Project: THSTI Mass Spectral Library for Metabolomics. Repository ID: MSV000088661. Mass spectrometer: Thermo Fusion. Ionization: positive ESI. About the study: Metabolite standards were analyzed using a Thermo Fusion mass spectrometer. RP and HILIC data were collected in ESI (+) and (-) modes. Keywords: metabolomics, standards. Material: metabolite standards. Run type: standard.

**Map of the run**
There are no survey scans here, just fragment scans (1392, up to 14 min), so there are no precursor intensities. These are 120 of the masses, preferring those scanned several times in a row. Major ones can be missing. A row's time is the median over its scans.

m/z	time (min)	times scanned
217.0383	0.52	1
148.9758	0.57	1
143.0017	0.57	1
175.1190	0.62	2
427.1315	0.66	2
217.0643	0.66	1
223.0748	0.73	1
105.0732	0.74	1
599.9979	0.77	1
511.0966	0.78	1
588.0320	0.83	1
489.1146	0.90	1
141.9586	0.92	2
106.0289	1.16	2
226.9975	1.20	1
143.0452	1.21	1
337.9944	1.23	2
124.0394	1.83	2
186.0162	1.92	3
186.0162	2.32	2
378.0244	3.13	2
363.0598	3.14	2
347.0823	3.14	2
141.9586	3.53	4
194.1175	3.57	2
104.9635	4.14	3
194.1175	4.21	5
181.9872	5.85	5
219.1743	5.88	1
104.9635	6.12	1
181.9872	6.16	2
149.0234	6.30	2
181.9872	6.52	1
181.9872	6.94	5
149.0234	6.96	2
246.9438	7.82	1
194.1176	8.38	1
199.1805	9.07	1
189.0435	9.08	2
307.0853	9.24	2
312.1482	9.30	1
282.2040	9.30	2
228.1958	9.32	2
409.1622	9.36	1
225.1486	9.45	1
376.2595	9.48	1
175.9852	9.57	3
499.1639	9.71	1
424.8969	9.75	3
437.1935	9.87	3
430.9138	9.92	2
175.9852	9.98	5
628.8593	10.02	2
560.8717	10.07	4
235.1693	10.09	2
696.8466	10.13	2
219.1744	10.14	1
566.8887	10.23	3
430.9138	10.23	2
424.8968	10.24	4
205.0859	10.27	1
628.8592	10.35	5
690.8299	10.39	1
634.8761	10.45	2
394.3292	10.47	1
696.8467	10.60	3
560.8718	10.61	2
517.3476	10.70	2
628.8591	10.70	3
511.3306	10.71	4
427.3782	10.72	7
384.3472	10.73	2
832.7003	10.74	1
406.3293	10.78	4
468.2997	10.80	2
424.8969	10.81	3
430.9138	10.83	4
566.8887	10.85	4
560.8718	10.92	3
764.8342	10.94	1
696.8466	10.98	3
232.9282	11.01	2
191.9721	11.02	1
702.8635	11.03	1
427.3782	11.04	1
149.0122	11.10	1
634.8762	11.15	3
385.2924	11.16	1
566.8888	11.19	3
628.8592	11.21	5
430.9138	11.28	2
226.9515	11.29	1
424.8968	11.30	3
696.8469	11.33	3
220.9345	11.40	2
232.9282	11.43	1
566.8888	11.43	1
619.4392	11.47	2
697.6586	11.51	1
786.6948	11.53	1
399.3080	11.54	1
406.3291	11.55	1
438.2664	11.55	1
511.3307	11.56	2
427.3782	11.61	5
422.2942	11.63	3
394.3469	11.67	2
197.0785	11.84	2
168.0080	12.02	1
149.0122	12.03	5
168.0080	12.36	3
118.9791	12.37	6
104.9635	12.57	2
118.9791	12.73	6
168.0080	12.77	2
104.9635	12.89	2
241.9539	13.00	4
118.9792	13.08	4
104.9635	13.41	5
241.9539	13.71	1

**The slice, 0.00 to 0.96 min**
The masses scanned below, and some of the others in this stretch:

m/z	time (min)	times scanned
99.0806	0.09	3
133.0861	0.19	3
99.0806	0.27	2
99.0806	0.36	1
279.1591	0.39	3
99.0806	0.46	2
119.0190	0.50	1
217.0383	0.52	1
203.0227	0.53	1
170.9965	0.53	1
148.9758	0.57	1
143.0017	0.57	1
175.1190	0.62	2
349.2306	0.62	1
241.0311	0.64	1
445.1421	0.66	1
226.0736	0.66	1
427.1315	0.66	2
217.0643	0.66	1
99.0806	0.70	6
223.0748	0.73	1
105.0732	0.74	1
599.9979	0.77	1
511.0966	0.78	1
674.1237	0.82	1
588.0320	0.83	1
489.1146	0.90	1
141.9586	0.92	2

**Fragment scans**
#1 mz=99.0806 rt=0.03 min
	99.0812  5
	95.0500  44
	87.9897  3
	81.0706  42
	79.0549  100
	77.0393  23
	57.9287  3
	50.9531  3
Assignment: C6H11O+; most likely C6H10O as [M+H]+. No structure assigned.

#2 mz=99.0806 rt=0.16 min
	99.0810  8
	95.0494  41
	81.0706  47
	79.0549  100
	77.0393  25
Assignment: C6H11O+; most likely C6H10O as [M+H]+. No structure assigned.

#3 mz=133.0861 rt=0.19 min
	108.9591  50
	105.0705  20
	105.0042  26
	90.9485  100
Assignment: C6H13O3+; most likely C6H12O3 as [M+H]+. No structure assigned. Much of the strong signal is not assigned to this ion.

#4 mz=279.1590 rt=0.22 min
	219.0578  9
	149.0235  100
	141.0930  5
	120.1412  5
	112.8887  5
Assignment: C16H23O4+; most likely C16H22O4 as [M+H]+. No structure assigned. Likely class: Benzene and substituted derivatives.
Annotated peaks:
  149.0235 = C8H5O3+

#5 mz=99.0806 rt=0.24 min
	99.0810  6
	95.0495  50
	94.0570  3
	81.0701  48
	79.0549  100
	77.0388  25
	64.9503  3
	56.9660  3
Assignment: C6H11O+; most likely C6H10O as [M+H]+. No structure assigned.

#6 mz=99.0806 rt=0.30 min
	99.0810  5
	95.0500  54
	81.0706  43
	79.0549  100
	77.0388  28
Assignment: C6H11O+; most likely C6H10O as [M+H]+. No structure assigned.

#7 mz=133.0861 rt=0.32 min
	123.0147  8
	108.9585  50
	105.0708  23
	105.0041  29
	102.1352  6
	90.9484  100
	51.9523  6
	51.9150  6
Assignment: C6H13O3+; most likely C6H12O3 as [M+H]+. No structure assigned. Much of the strong signal is not assigned to this ion.

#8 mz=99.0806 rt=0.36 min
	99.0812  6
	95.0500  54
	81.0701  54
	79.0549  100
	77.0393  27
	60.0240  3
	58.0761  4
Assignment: C6H11O+; most likely C6H10O as [M+H]+. No structure assigned.

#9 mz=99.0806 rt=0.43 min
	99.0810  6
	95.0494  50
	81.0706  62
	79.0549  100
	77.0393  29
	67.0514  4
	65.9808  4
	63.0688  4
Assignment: C6H11O+; most likely C6H10O as [M+H]+. No structure assigned.

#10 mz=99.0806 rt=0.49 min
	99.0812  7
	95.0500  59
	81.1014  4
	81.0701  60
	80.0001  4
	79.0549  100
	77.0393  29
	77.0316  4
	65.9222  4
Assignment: C6H11O+; most likely C6H10O as [M+H]+. No structure assigned.

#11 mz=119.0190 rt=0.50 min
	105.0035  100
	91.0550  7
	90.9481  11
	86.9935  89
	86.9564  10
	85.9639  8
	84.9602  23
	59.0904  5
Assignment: Probably not a sample metabolite as such: magnesium adduct ion, MgC2H7O4+.

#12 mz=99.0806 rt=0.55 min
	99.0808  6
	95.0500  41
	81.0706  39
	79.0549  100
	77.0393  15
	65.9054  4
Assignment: C6H11O+; most likely C6H10O as [M+H]+. No structure assigned.

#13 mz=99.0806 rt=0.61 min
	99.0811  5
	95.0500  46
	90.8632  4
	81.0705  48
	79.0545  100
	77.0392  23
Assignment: C6H11O+; most likely C6H10O as [M+H]+. No structure assigned.

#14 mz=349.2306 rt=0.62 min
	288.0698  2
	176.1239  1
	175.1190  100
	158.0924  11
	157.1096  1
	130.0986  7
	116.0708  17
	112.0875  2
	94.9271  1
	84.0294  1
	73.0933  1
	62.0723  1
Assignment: Composition C12H29N8O4+; not identified further. Likely class: Carboxylic acids and derivatives.
Annotated peaks:
  116.0708 = C5H10NO2+
  158.0924 = C6H12N3O2+
  175.1190 = C6H15N4O2+

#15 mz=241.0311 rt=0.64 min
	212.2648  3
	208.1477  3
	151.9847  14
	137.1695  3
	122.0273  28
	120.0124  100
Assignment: [M+H]+ of C6H12N2O4S2; best candidate, uncertain: Cystine, NC(CSSCC(N)C(=O)O)C(=O)O. The call may need more than this one scan.
Ranked candidates for C6H12N2O4S2 [M+H]+:
  Cystine, NC(CSSCC(N)C(=O)O)C(=O)O (0.53)
  not listed (0.47)
Annotated peaks:
  120.0124 = C3H6NO2S+
  122.0273 = C3H8NO2S+

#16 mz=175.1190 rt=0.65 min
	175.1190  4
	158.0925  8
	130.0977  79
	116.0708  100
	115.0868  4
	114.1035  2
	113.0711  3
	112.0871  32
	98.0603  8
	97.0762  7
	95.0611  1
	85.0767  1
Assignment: Composition C6H15N4O2+; not identified further.
Annotated peaks:
  97.0762 = C5H9N2+ (loss of CH6N2O2)
  98.0603 = C5H8NO+ (loss of CH7N3O)
  112.0871 = C5H10N3+ (loss of CH5NO2)
  115.0868 = C5H11N2O+ (loss of CH4N2O)
  116.0708 = C5H10NO2+ (loss of CH5N3)
  130.0977 = C5H12N3O+ (loss of CH3NO)
  158.0925 = C6H12N3O2+ (loss of NH3)
  175.1190 = C6H15N4O2+ (precursor)

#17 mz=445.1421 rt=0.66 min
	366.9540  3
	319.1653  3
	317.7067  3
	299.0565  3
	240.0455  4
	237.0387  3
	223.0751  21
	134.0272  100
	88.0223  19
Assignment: Likely Cystathionine, NC(CCSCC(N)C(=O)O)C(=O)O (C7H14N2O4S, [2M+H]+). Another ion of the same compound would help confirm this.
Annotated peaks:
  88.0223 = C3H6NS+
  134.0272 = C4H8NO2S+
  223.0751 = C7H15N2O4S+

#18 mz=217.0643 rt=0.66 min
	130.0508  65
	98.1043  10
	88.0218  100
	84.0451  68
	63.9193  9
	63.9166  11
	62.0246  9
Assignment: C8H13N2O3S+; most likely C8H12N2O3S as [M+H]+. No structure assigned. Likely class: Carboxylic acids and derivatives.
Ranked candidates for C8H12N2O3S [M+H]+:
  N-Acetyl-S-(2-cyanoethyl)-cysteine, CC(=O)NC(CSCCC#N)C(=O)O (0.20)
  not listed (0.80)
Annotated peaks:
  62.0246 = CH4NO2+
  84.0451 = C4H6NO+
  88.0218 = C3H6NS+
  130.0508 = C5H8NO3+ (loss of C3H5NS)

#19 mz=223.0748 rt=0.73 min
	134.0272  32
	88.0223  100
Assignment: Elutes with scan 17, and together they fit one molecule, C7H14N2O4S, as [2M+H]+ there and [M+H]+ here. Likely Cystathionine, NC(CCSCC(N)C(=O)O)C(=O)O (C7H14N2O4S, [M+H]+). Likely class: Carboxylic acids and derivatives.
Ranked candidates for C7H14N2O4S [M+H]+:
  Cystathionine, NC(CCSCC(N)C(=O)O)C(=O)O (0.89)
  not listed (0.11)
Annotated peaks:
  88.0223 = C3H6NS+
  134.0272 = C4H8NO2S+ (loss of C3H7NO2)

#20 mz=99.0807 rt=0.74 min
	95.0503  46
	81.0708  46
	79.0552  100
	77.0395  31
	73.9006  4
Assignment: Composition C6H11O+; not identified further. A better scan would help confirm this.

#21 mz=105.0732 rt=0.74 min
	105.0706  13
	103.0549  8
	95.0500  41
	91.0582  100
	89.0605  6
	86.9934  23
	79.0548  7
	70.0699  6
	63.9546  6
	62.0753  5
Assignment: C5H13S+; most likely C5H12S as [M+H]+. No structure assigned.
Ranked candidates for C5H12S [M+H]+:
  1-Pentanethiol, CCCCCS (0.17)
  Butyl methyl sulfide, CCCCSC (0.03)
  not listed (0.80)
Annotated peaks:
  91.0582 = C4H11S+ (loss of CH2)

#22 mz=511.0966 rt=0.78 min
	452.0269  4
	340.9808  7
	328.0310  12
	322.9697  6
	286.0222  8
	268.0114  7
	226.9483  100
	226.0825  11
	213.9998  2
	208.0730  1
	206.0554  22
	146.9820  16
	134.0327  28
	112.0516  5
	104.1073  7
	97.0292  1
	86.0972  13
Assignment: Neutral formula C14H26N4O11P2 ([M+Na]+); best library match Citicoline, SMILES C[N+](C)(C)CCOP(=O)([O-])OP(=O)(O)OCC1OC(n2ccc(N)nc2=O)C(O)C1O. Stereochemistry is not determined. Belongs to Nucleosides, nucleotides, and analogues / Pyrimidine nucleotides.
Annotated peaks:
  86.0972 = C5H12N+
  97.0292 = C5H5O2+
  104.1073 = C5H14NO+ choline
  134.0327 = C4H5N3NaO+
  146.9820 = C2H5NaO4P+
  226.0825 = C9H12N3O4+ (piece *CC1OC(n2ccc(N)nc2=O)C(O)C1O)
  322.9697 = C7H10NaO9P2+
  340.9808 = C7H12NaO10P2+

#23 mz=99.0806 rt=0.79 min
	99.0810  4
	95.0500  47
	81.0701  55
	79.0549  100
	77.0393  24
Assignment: C6H11O+; most likely C6H10O as [M+H]+. No structure assigned.

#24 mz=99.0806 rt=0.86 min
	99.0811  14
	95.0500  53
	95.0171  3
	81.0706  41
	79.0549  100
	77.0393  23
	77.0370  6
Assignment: C6H11O+; most likely C6H10O as [M+H]+. No structure assigned.

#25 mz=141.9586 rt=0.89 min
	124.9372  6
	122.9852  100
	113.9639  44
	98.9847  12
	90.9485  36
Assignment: Reads as inorganic or metal-containing ion.

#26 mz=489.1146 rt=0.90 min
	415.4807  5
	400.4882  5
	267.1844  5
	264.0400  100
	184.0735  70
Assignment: Composition C14H27N4O11P2+; not identified further. Likely class: Pyrimidine nucleotides.
Annotated peaks:
  184.0735 = C5H15NO4P+

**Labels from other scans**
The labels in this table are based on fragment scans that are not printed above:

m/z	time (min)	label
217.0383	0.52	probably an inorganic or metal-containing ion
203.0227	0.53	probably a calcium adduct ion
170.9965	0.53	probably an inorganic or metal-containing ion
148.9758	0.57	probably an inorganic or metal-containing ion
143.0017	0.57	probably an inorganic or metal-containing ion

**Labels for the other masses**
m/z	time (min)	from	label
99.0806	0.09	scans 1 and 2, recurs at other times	probably C6H10O [M+H]+ (perhaps background, or a peak's tail)
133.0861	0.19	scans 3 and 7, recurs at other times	probably C6H12O3 [M+H]+ (the spectrum may be mixed) (perhaps background, or a peak's tail)
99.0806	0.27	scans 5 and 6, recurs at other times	probably C6H10O [M+H]+ (perhaps background, or a peak's tail)
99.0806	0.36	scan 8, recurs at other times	probably C6H10O [M+H]+ (perhaps background, or a peak's tail)
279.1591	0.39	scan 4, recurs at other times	probably C16H22O4 [M+H]+ (perhaps background, or a peak's tail)
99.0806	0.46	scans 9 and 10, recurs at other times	probably C6H10O [M+H]+ (perhaps background, or a peak's tail)
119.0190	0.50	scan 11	probably a magnesium adduct ion
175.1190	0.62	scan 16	C6H15N4O2+
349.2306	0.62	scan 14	C12H29N8O4+
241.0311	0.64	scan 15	tentatively Cystine, C6H12N2O4S2 [M+H]+
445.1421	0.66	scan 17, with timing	probably [2M+H]+ of the molecule that gives 223.0748 (likely Cystathionine)
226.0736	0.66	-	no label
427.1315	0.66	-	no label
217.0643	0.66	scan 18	probably C8H12N2O3S [M+H]+
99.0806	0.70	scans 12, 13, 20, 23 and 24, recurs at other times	probably C6H10O [M+H]+ (perhaps background, or a peak's tail)
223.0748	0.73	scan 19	likely Cystathionine, C7H14N2O4S [M+H]+
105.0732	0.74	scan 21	probably C5H12S [M+H]+
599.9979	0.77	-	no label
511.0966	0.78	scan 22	putatively Citicoline, C14H26N4O11P2 [M+Na]+
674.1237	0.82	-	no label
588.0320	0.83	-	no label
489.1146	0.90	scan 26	C14H27N4O11P2+
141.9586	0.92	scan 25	probably an inorganic or metal-containing ion

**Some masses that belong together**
- At 0.73 min, 2 masses probably come from one molecule, likely Cystathionine (C7H14N2O4S): 223.0748 [M+H]+ and 445.1421 [2M+H]+.